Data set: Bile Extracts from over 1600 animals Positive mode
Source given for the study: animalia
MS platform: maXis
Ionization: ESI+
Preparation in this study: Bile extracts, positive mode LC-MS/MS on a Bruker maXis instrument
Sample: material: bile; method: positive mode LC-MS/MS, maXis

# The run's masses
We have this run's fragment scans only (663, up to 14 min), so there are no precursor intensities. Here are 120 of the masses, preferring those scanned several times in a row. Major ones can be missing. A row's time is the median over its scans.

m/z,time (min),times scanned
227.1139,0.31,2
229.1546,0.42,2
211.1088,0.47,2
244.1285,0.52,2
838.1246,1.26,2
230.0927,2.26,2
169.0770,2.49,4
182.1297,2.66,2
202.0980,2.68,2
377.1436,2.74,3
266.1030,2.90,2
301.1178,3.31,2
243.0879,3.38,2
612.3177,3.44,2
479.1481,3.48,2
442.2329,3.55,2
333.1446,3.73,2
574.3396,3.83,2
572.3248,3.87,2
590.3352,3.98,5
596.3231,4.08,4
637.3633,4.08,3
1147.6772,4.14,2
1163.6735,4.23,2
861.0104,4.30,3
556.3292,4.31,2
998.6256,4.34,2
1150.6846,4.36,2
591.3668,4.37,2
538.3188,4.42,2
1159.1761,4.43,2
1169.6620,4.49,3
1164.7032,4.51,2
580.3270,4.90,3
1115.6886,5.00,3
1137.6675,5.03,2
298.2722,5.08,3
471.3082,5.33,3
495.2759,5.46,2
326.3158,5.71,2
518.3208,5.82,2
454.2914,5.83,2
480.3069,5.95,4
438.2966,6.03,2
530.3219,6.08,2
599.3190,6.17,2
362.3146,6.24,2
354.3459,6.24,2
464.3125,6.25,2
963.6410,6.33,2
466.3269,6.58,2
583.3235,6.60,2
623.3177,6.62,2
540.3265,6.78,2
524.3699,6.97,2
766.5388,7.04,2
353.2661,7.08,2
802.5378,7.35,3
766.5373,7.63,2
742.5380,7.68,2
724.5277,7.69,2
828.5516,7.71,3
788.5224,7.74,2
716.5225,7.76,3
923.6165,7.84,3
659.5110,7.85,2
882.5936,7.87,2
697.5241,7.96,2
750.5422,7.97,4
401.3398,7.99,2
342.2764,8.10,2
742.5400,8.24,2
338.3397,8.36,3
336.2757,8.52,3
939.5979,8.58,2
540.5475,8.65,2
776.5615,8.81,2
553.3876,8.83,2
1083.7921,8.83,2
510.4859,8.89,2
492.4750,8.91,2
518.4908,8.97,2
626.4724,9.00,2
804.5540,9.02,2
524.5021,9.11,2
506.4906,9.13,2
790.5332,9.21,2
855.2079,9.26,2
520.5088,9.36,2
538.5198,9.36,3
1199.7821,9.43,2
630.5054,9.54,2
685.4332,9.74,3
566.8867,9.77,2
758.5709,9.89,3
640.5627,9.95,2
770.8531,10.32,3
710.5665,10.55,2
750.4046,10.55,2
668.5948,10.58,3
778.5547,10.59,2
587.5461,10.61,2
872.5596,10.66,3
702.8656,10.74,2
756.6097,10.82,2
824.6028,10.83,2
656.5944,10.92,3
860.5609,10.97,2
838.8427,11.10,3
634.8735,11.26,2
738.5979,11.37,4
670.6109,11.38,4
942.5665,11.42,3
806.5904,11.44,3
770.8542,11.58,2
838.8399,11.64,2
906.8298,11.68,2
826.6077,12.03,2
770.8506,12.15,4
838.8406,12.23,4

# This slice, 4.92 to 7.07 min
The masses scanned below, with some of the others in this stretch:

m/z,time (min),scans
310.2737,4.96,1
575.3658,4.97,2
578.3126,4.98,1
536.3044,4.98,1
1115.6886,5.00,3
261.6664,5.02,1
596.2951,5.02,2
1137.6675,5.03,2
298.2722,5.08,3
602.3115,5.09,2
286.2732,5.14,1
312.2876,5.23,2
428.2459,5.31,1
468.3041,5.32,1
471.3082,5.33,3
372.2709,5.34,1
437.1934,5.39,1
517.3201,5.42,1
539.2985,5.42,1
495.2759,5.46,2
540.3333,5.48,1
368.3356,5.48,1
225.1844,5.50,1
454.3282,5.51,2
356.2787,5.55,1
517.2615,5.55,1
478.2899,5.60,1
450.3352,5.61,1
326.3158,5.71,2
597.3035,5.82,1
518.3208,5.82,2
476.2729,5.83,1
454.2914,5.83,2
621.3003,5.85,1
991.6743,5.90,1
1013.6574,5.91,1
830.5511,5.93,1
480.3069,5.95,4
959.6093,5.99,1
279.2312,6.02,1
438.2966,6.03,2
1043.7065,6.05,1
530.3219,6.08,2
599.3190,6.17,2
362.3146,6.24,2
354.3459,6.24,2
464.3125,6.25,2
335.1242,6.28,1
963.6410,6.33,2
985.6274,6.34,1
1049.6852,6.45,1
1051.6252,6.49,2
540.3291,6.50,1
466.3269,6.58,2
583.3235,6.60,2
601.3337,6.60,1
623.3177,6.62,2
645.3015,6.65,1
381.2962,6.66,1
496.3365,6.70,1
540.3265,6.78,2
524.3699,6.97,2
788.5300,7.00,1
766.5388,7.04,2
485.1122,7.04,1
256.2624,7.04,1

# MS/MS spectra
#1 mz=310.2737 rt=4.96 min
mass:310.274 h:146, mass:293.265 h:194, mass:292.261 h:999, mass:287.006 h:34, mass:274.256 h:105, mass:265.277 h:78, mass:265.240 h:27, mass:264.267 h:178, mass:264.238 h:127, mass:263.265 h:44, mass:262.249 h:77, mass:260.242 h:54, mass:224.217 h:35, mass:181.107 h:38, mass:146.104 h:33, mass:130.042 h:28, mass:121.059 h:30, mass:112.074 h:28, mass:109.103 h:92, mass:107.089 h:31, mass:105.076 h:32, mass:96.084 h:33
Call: The ion is C19H36NO2+.

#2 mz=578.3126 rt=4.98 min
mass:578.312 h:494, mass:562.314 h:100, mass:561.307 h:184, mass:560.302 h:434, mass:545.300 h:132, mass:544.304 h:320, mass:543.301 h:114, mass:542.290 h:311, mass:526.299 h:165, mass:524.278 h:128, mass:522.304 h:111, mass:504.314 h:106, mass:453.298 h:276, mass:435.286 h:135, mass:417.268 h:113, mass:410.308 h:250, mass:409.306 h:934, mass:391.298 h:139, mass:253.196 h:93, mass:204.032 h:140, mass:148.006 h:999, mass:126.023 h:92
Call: Ion C29H49NNaO7S+, likely [M+Na]+ of C29H49NO7S; structure open. Confidence 0.76. Likely class: Steroids and steroid derivatives.
Peak formulas, by exact mass: 126.023 C2H8NO3S+ | 148.006 C4H6NO3S+ | 409.306 C26H42NaO2+ (C3H7NO5S lost) | 560.302 C29H47NNaO6S+ (H2O lost) | 578.312 precursor
Possible structures for C29H49NO7S [M+Na]+ (probability): CC(CCC(O)C(C)C(=O)NCCS(=O)(=O)O)C1CCC2C3C=CC4CC(O)CCC4(C)C3CC(O)C12C (in silico) (7%) | CC(C=CCC(C)C1CCC2C3C(O)CC4CC(O)CCC4(C)C3CC(O)C12C)C(=O)NCCS(=O)(=O)O (in silico) (5%) | CC(CCC(O)C(C)C(=O)NCCS(=O)(=O)O)C1CCC2C3C(O)C=C4CC(O)CCC4(C)C3CCC12C (in silico) (3%) | not listed (85%)

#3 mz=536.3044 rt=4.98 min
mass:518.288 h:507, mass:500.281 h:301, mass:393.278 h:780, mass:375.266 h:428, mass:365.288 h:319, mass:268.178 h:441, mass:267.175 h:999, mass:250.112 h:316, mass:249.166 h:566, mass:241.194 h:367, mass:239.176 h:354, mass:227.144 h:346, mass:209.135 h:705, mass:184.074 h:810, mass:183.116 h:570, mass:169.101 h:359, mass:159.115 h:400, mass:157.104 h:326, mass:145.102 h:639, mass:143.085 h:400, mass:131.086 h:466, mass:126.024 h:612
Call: By mass alone: 169.101 C13H13+, 145.102 C11H13+, 131.086 C10H11+. Formula: undetermined. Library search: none. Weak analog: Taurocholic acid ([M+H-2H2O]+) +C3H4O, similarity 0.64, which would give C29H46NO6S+.

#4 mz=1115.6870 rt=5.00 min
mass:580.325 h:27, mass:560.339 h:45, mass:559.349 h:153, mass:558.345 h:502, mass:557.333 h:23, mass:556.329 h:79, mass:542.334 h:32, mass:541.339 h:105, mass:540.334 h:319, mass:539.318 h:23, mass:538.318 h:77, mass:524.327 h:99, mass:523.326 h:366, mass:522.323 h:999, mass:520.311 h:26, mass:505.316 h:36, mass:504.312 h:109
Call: The ion is C58H103N2O14S2+. Another ion of the same compound would help confirm this. Much of the strong signal is not assigned to this ion.

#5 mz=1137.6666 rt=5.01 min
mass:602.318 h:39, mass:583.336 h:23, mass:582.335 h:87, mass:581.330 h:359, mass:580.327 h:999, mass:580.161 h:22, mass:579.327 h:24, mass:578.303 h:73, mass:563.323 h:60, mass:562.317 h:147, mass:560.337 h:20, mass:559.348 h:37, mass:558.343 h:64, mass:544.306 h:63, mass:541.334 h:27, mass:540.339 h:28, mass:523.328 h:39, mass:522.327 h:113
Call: Ion formula probably C58H102N2NaO14S2+. Much of the strong signal is not assigned to this ion.

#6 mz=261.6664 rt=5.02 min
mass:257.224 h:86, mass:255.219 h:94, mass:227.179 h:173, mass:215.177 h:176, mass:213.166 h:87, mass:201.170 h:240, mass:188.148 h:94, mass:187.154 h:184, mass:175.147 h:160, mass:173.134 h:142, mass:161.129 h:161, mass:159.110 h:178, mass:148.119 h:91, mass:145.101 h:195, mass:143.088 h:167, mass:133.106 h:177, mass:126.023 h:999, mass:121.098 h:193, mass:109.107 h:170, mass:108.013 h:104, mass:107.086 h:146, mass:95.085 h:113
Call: Formula: undetermined. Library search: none.

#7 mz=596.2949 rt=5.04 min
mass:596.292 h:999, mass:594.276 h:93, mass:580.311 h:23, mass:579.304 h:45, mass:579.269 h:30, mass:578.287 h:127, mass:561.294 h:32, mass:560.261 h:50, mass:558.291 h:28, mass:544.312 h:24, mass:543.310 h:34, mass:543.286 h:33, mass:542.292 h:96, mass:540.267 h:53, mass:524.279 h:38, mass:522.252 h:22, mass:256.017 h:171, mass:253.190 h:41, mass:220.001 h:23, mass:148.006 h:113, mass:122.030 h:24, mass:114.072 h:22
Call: Mass differences fit NH3 to 579.269, H2O to 578.287. Ranked ion formulas (unconfirmed): C34H41F3N3OS+, score 0.17. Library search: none.

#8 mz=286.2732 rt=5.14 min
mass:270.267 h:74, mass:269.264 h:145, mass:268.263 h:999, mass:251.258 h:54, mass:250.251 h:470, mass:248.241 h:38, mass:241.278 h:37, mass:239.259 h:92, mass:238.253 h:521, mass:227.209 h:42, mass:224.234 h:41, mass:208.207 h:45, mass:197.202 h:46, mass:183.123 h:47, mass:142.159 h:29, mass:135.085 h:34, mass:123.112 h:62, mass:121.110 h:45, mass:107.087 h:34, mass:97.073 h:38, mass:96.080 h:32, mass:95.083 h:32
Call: Ion formula probably C17H36NO2+. Another ion of the same compound would help confirm this. Confidence 0.83.
Peak formulas, by exact mass: 208.207 C14H26N+ | 238.253 C16H32N+ (CH4O2 lost) | 250.251 C17H32N+ (2 H2O lost) | 268.263 C17H34NO+ (H2O lost)

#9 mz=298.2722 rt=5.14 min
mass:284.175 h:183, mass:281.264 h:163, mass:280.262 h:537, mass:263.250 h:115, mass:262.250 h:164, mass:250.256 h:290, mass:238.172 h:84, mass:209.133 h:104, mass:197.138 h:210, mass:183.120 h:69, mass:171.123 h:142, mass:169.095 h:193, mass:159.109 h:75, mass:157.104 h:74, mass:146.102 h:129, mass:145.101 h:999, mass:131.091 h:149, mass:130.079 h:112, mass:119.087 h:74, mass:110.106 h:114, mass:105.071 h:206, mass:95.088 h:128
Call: Ion formula probably C18H36NO2+. Confidence 0.85.
Peak formulas, by exact mass: 105.071 C8H9+ | 145.101 C11H13+ | 250.256 C17H32N+ (CH4O2 lost) | 280.262 C18H34NO+ (H2O lost)

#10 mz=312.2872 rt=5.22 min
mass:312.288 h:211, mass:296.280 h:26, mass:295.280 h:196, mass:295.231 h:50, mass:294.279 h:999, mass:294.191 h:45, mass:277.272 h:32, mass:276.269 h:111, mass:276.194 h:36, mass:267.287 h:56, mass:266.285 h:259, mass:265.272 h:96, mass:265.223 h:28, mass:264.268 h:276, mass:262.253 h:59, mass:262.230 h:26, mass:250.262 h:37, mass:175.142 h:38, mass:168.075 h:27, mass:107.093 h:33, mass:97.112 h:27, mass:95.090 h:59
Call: The ion is C19H38NO2+. This scan alone may not settle the call. Confidence 0.96.
Peak formulas, by exact mass: 262.253 C18H32N+ | 264.268 C18H34N+ (CH4O2 lost) | 266.285 C18H36N+ (CH2O2 lost) | 276.269 C19H34N+ (2 H2O lost) | 294.279 C19H36NO+ (H2O lost) | 312.288 precursor

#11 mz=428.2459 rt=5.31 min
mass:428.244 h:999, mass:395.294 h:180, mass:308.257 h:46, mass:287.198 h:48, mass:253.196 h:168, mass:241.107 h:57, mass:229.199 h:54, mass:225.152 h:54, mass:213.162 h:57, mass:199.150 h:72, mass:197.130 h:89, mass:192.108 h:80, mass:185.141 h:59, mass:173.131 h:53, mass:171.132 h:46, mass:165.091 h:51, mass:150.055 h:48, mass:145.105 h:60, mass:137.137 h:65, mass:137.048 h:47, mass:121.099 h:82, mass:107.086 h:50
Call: By mass alone: 107.086 C8H11+. Formula: undetermined. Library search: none.

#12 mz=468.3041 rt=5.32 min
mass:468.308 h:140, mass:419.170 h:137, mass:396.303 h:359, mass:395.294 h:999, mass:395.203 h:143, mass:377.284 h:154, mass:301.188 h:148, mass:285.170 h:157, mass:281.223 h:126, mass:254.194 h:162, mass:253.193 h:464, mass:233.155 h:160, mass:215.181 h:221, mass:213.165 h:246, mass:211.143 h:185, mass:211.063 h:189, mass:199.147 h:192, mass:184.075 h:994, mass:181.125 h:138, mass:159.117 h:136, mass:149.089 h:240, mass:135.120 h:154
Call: Ion formula probably C22H47NO7P+. Confidence 0.87. Likely class: Glycerophospholipids. This scan alone may not settle the call.
Peak formulas, by exact mass: 159.117 C12H15+ | 213.165 C16H21+ | 215.181 C16H23+ | 233.155 C15H21O2+ | 281.223 C14H34O3P+ (C8H13NO4 lost) | 377.284 C20H42O4P+ (C2H5NO3 lost) | 395.294 C20H44O5P+ (C2H3NO2 lost) | 468.308 precursor

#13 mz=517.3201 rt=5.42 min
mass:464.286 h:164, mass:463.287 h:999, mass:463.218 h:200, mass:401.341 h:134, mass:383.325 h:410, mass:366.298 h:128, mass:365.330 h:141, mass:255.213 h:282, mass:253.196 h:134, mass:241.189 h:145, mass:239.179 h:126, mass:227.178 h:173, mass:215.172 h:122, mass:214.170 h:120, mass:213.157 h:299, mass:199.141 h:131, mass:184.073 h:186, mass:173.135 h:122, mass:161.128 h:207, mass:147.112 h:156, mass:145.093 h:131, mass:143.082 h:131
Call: Ion formula probably C27H49O7S+.

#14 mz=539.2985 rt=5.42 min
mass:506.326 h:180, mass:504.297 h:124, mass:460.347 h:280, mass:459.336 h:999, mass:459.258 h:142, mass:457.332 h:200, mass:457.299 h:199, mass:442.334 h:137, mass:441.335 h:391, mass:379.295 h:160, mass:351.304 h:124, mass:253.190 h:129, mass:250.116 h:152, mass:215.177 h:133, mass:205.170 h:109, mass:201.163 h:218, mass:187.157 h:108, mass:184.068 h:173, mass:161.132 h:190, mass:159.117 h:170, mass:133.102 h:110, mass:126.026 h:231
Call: Ion formula probably C27H48NaO7S+. This scan alone may not settle the call. Confidence 0.87.
Peak formulas, by exact mass: 133.102 C10H13+ | 159.117 C12H15+ | 161.132 C12H17+ | 441.335 C27H46NaO3+ (H2O4S lost) | 457.332 C27H46NaO4+ (H2O3S lost) | 459.336 C25H47O7+ (C2HNaS lost)

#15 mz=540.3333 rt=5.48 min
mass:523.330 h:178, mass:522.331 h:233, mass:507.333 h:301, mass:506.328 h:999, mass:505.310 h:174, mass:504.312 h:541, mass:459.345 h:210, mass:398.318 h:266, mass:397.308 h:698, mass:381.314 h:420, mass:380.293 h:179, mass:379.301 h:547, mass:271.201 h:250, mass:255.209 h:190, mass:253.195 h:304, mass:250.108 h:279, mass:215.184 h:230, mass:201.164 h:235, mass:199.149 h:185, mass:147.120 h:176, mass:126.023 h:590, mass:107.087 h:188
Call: Ion formula probably C29H50NO6S+. Confidence 0.79. Likely class: Steroids and steroid derivatives.
Peak formulas, by exact mass: 107.087 C8H11+ | 126.023 C2H8NO3S+ | 147.120 C8H19S+ | 199.149 C15H19+ | 201.164 C15H21+ | 215.184 C13H27S+ | 250.108 C13H16NO4+ | 253.195 C19H25+ | 255.209 C19H27+ | 380.293 C26H38NO+ | 381.314 C27H41O+ | 397.308 C27H41O2+ | 459.345 C29H47O4+ (H3NO2S lost) | 504.312 C29H46NO4S+ (2 H2O lost)

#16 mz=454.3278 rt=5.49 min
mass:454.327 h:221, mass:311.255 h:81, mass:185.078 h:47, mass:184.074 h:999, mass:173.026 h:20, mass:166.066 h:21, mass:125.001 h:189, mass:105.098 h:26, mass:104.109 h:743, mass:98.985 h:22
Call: Likely the lipid LPC O-14:0 (C22H48NO6P, [M+H]+). Confidence 0.78.
Peak formulas, by exact mass: 125.001 C2H6O4P+ | 184.074 C5H15NO4P+ | 454.327 precursor

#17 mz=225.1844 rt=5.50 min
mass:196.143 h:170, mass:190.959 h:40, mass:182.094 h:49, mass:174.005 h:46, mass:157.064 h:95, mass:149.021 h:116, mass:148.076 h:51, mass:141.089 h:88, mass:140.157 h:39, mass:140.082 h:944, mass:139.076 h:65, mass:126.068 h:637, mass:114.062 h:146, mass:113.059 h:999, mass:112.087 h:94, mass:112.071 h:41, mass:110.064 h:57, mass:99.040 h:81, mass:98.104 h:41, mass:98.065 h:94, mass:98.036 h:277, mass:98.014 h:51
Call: Ranked ion formulas (unconfirmed): C14H25O2+, score 0.71. Under C14H25O2+: assigned ions: 139.076 C8H11O2+, 113.059 C6H9O2+. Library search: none.

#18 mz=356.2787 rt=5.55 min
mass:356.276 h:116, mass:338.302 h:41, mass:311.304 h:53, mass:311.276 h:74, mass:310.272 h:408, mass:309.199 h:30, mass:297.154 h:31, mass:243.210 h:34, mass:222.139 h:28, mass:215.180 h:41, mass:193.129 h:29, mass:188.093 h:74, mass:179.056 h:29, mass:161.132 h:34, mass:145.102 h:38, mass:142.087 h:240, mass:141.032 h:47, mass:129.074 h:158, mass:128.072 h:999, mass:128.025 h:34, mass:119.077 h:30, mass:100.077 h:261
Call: Likely 1-(3-dodecoxy-3-oxopropyl)pyrrolidine-2-carboxylic acid, CCCCCCCCCCCCOC(=O)CCN1CCCC1C(=O)O or a close isomer (C20H37NO4, [M+H]+). Confidence 0.71. Likely class: Carboxylic acids and derivatives.
Peak formulas, by exact mass: 100.077 C5H10NO+ | 128.072 C6H10NO2+ | 142.087 C7H12NO2+ | 188.093 C8H14NO4+ (C12H24 lost) | 356.276 precursor

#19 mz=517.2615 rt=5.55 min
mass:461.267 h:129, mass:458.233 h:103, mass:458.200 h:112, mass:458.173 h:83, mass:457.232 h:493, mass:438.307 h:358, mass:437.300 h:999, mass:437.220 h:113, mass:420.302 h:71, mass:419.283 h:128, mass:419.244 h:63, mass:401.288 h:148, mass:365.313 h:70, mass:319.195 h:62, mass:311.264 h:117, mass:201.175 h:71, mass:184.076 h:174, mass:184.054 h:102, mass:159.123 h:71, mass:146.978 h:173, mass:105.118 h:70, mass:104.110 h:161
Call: Mass differences fit HPO3 to 437.300. By mass alone: 159.123 C6H15N4O+. Formula: undetermined. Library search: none.

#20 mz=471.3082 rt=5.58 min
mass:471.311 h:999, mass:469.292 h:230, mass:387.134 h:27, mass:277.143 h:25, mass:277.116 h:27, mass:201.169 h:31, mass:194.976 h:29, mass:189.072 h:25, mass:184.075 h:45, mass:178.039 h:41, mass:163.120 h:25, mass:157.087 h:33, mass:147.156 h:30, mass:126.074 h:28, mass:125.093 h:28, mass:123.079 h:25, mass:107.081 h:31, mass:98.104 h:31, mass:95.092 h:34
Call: Ion formula probably C27H44NaO5+. This scan alone may not settle the call.

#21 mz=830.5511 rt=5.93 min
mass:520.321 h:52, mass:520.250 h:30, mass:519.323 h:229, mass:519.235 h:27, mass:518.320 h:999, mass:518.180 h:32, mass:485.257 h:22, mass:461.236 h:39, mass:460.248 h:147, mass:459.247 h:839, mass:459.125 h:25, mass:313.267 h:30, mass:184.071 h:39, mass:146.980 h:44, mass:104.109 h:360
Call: Ion formula probably C42H82NNaO11P+. Another ion of the same compound would help confirm this. Confidence 0.70.
Peak formulas, by exact mass: 518.320 C24H50NNaO7P+

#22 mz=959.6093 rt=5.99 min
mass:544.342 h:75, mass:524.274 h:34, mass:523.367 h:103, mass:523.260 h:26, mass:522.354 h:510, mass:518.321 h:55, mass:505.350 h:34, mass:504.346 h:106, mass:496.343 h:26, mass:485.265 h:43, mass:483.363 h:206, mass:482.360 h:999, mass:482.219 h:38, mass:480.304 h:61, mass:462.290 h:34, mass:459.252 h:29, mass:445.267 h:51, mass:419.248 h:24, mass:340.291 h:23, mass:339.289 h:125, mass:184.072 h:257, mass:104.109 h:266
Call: The ion is C46H93N2O14P2+. This scan alone may not settle the call. Confidence 0.96.
Peak formulas, by exact mass: 184.072 C5H15NO4P+ | 339.289 C21H39O3+ | 544.342 C28H51NO7P+

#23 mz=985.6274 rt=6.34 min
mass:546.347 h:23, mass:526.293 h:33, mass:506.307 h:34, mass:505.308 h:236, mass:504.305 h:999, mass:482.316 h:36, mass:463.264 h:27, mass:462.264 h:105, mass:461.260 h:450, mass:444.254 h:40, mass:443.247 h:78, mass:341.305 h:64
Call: The ion is C46H96N2NaO14P2+. Confidence 0.97. Likely class: Glycerophospholipids.

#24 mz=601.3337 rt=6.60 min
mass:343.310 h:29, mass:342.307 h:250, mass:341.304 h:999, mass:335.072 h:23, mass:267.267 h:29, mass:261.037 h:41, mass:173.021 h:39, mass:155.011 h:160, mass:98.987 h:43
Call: Likely the lipid LPI 18:0 (C27H53O12P, [M+H]+). Confidence 0.78.
Peak formulas, by exact mass: 155.011 C3H8O5P+ | 261.037 C6H14O9P+ | 341.304 C21H41O3+

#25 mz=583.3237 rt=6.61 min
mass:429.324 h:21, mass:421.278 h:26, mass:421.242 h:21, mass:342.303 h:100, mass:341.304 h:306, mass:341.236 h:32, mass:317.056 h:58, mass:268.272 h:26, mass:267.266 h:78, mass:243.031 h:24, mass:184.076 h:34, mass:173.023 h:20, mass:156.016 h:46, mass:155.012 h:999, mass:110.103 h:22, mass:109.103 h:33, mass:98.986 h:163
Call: Appears at about the same time as scan 24, and the two masses fit one molecule, C27H53O12P, as [M+H]+ there and [M+H-H2O]+ here. Likely the lipid LPI 18:0 (C27H53O12P, [M+H-H2O]+). Confidence 0.76.
Peak formulas, by exact mass: 341.304 C21H41O3+

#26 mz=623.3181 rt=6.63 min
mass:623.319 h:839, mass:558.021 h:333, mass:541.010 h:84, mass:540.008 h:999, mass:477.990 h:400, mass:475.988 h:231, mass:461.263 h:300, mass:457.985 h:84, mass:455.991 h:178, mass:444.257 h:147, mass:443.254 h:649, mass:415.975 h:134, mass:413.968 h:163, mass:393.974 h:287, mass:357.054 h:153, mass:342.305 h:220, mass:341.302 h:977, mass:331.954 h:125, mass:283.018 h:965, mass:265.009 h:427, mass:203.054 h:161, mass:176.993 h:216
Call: Comes out with scan 24, and together they fit one molecule, C27H53O12P, as [M+H]+ there and [M+Na]+ here. So this ion is probably C27H53NaO12P+.

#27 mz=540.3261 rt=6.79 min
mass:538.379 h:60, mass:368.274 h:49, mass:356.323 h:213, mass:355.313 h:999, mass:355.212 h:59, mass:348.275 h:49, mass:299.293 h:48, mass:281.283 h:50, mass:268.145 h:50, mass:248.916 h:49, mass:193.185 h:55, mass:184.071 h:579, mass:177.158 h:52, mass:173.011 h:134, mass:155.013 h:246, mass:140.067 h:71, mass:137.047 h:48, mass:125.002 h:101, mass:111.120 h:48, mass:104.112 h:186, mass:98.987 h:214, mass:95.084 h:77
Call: Tentatively the lipid LPS 19:0 (C25H50NO9P, [M+H]+). This scan alone may not settle the call. Confidence 0.62.
Peak formulas, by exact mass: 95.084 C7H11+ | 281.283 C19H37O+ | 299.293 C19H39O2+ | 348.275 C18H38NO5+ (C7H13O4P lost)

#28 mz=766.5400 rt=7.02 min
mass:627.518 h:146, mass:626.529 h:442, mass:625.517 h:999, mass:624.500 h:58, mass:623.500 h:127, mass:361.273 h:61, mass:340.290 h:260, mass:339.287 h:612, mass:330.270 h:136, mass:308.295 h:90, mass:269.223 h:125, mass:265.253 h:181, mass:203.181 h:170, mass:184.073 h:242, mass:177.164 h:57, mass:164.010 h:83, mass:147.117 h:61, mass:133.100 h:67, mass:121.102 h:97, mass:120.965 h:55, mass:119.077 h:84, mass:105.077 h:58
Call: The ion is C43H77NO8P+.

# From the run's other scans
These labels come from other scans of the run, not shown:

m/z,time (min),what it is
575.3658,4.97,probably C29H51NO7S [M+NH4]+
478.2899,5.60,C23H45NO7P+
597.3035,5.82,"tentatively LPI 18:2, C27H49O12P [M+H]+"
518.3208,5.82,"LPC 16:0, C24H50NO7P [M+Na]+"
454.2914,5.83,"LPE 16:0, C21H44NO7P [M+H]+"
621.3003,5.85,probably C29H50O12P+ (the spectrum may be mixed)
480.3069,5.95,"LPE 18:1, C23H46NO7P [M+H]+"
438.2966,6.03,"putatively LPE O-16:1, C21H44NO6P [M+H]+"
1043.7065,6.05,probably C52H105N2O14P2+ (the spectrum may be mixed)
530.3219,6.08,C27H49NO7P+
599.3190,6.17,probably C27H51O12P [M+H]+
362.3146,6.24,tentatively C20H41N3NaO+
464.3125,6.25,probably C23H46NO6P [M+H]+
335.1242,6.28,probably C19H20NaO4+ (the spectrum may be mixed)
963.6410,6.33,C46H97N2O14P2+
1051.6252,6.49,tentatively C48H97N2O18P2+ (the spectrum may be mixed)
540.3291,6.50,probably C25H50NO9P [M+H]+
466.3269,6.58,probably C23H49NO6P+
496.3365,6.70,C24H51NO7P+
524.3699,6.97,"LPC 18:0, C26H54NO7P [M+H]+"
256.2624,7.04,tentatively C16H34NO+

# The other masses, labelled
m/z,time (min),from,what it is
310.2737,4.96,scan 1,probably C19H36NO2+
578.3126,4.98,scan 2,probably C29H49NO7S [M+Na]+
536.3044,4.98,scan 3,no label
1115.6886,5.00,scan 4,probably C58H103N2O14S2+ (the spectrum may be mixed)
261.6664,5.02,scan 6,no label
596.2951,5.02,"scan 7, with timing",probably [M+K]+ of the molecule that gives 575.3658 (C29H51NO7S)
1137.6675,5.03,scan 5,tentatively C58H102N2NaO14S2+ (the spectrum may be mixed)
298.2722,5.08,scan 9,tentatively C18H36NO2+
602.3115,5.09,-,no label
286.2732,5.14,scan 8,tentatively C17H36NO2+
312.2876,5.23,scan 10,probably C19H38NO2+
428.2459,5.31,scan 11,no label
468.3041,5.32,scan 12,tentatively C22H47NO7P+
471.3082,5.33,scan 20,tentatively C27H44NaO5+
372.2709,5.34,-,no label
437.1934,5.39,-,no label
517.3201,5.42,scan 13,tentatively C27H49O7S+
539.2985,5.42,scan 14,tentatively C27H48NaO7S+
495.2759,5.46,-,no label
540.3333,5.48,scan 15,tentatively C29H50NO6S+
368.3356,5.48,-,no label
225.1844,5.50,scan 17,no label
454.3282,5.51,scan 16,"likely LPC O-14:0, C22H48NO6P [M+H]+"
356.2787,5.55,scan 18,"likely 1-(3-dodecoxy-3-oxopropyl)pyrrolidine-2-carboxylic acid or an isomer, C20H37NO4 [M+H]+, usually a lab contaminant"
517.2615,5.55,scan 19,no label
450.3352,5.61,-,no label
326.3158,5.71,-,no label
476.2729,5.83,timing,probably [M+Na]+ of the molecule that gives 454.2914 (LPE 16:0)
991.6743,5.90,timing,probably [2M+H]+ of the molecule that gives 518.3208 (LPC 16:0)
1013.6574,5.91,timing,probably [2M+Na]+ of the molecule that gives 518.3208 (LPC 16:0)
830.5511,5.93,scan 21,tentatively C42H82NNaO11P+
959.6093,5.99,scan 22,probably C46H93N2O14P2+
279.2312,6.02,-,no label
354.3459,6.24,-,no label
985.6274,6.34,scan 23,C46H96N2NaO14P2+
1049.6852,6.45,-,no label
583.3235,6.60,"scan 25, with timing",probably [M+H-H2O]+ of the molecule that gives 601.3337 (likely LPI 18:0)
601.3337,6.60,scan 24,"likely LPI 18:0, C27H53O12P [M+H]+"
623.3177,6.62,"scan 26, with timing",probably [M+Na]+ of the molecule that gives 601.3337 (likely LPI 18:0)
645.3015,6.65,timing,probably [M+2Na-H]+ of the molecule that gives 601.3337 (likely LPI 18:0)
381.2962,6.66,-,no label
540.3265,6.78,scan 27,"tentatively LPS 19:0, C25H50NO9P [M+H]+"
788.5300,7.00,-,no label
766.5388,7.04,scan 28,probably C43H77NO8P+
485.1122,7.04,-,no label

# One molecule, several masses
- At 4.97 min, 2 masses probably come from one molecule, C29H51NO7S: 575.3658 [M+NH4]+ and 596.2951 [M+K]+.
- At 5.82 min, 3 masses probably come from one molecule, LPC 16:0 (C24H50NO7P): 518.3208 [M+Na]+, 991.6743 [2M+H]+ and 1013.6574 [2M+Na]+.
- At 5.83 min, 2 masses probably come from one molecule, LPE 16:0 (C21H44NO7P): 454.2914 [M+H]+ and 476.2729 [M+Na]+.
- At 6.60 min, 4 masses probably come from one molecule, likely LPI 18:0 (C27H53O12P): 601.3337 [M+H]+, 623.3177 [M+Na]+, 583.3235 [M+H-H2O]+ and 645.3015 [M+2Na-H]+.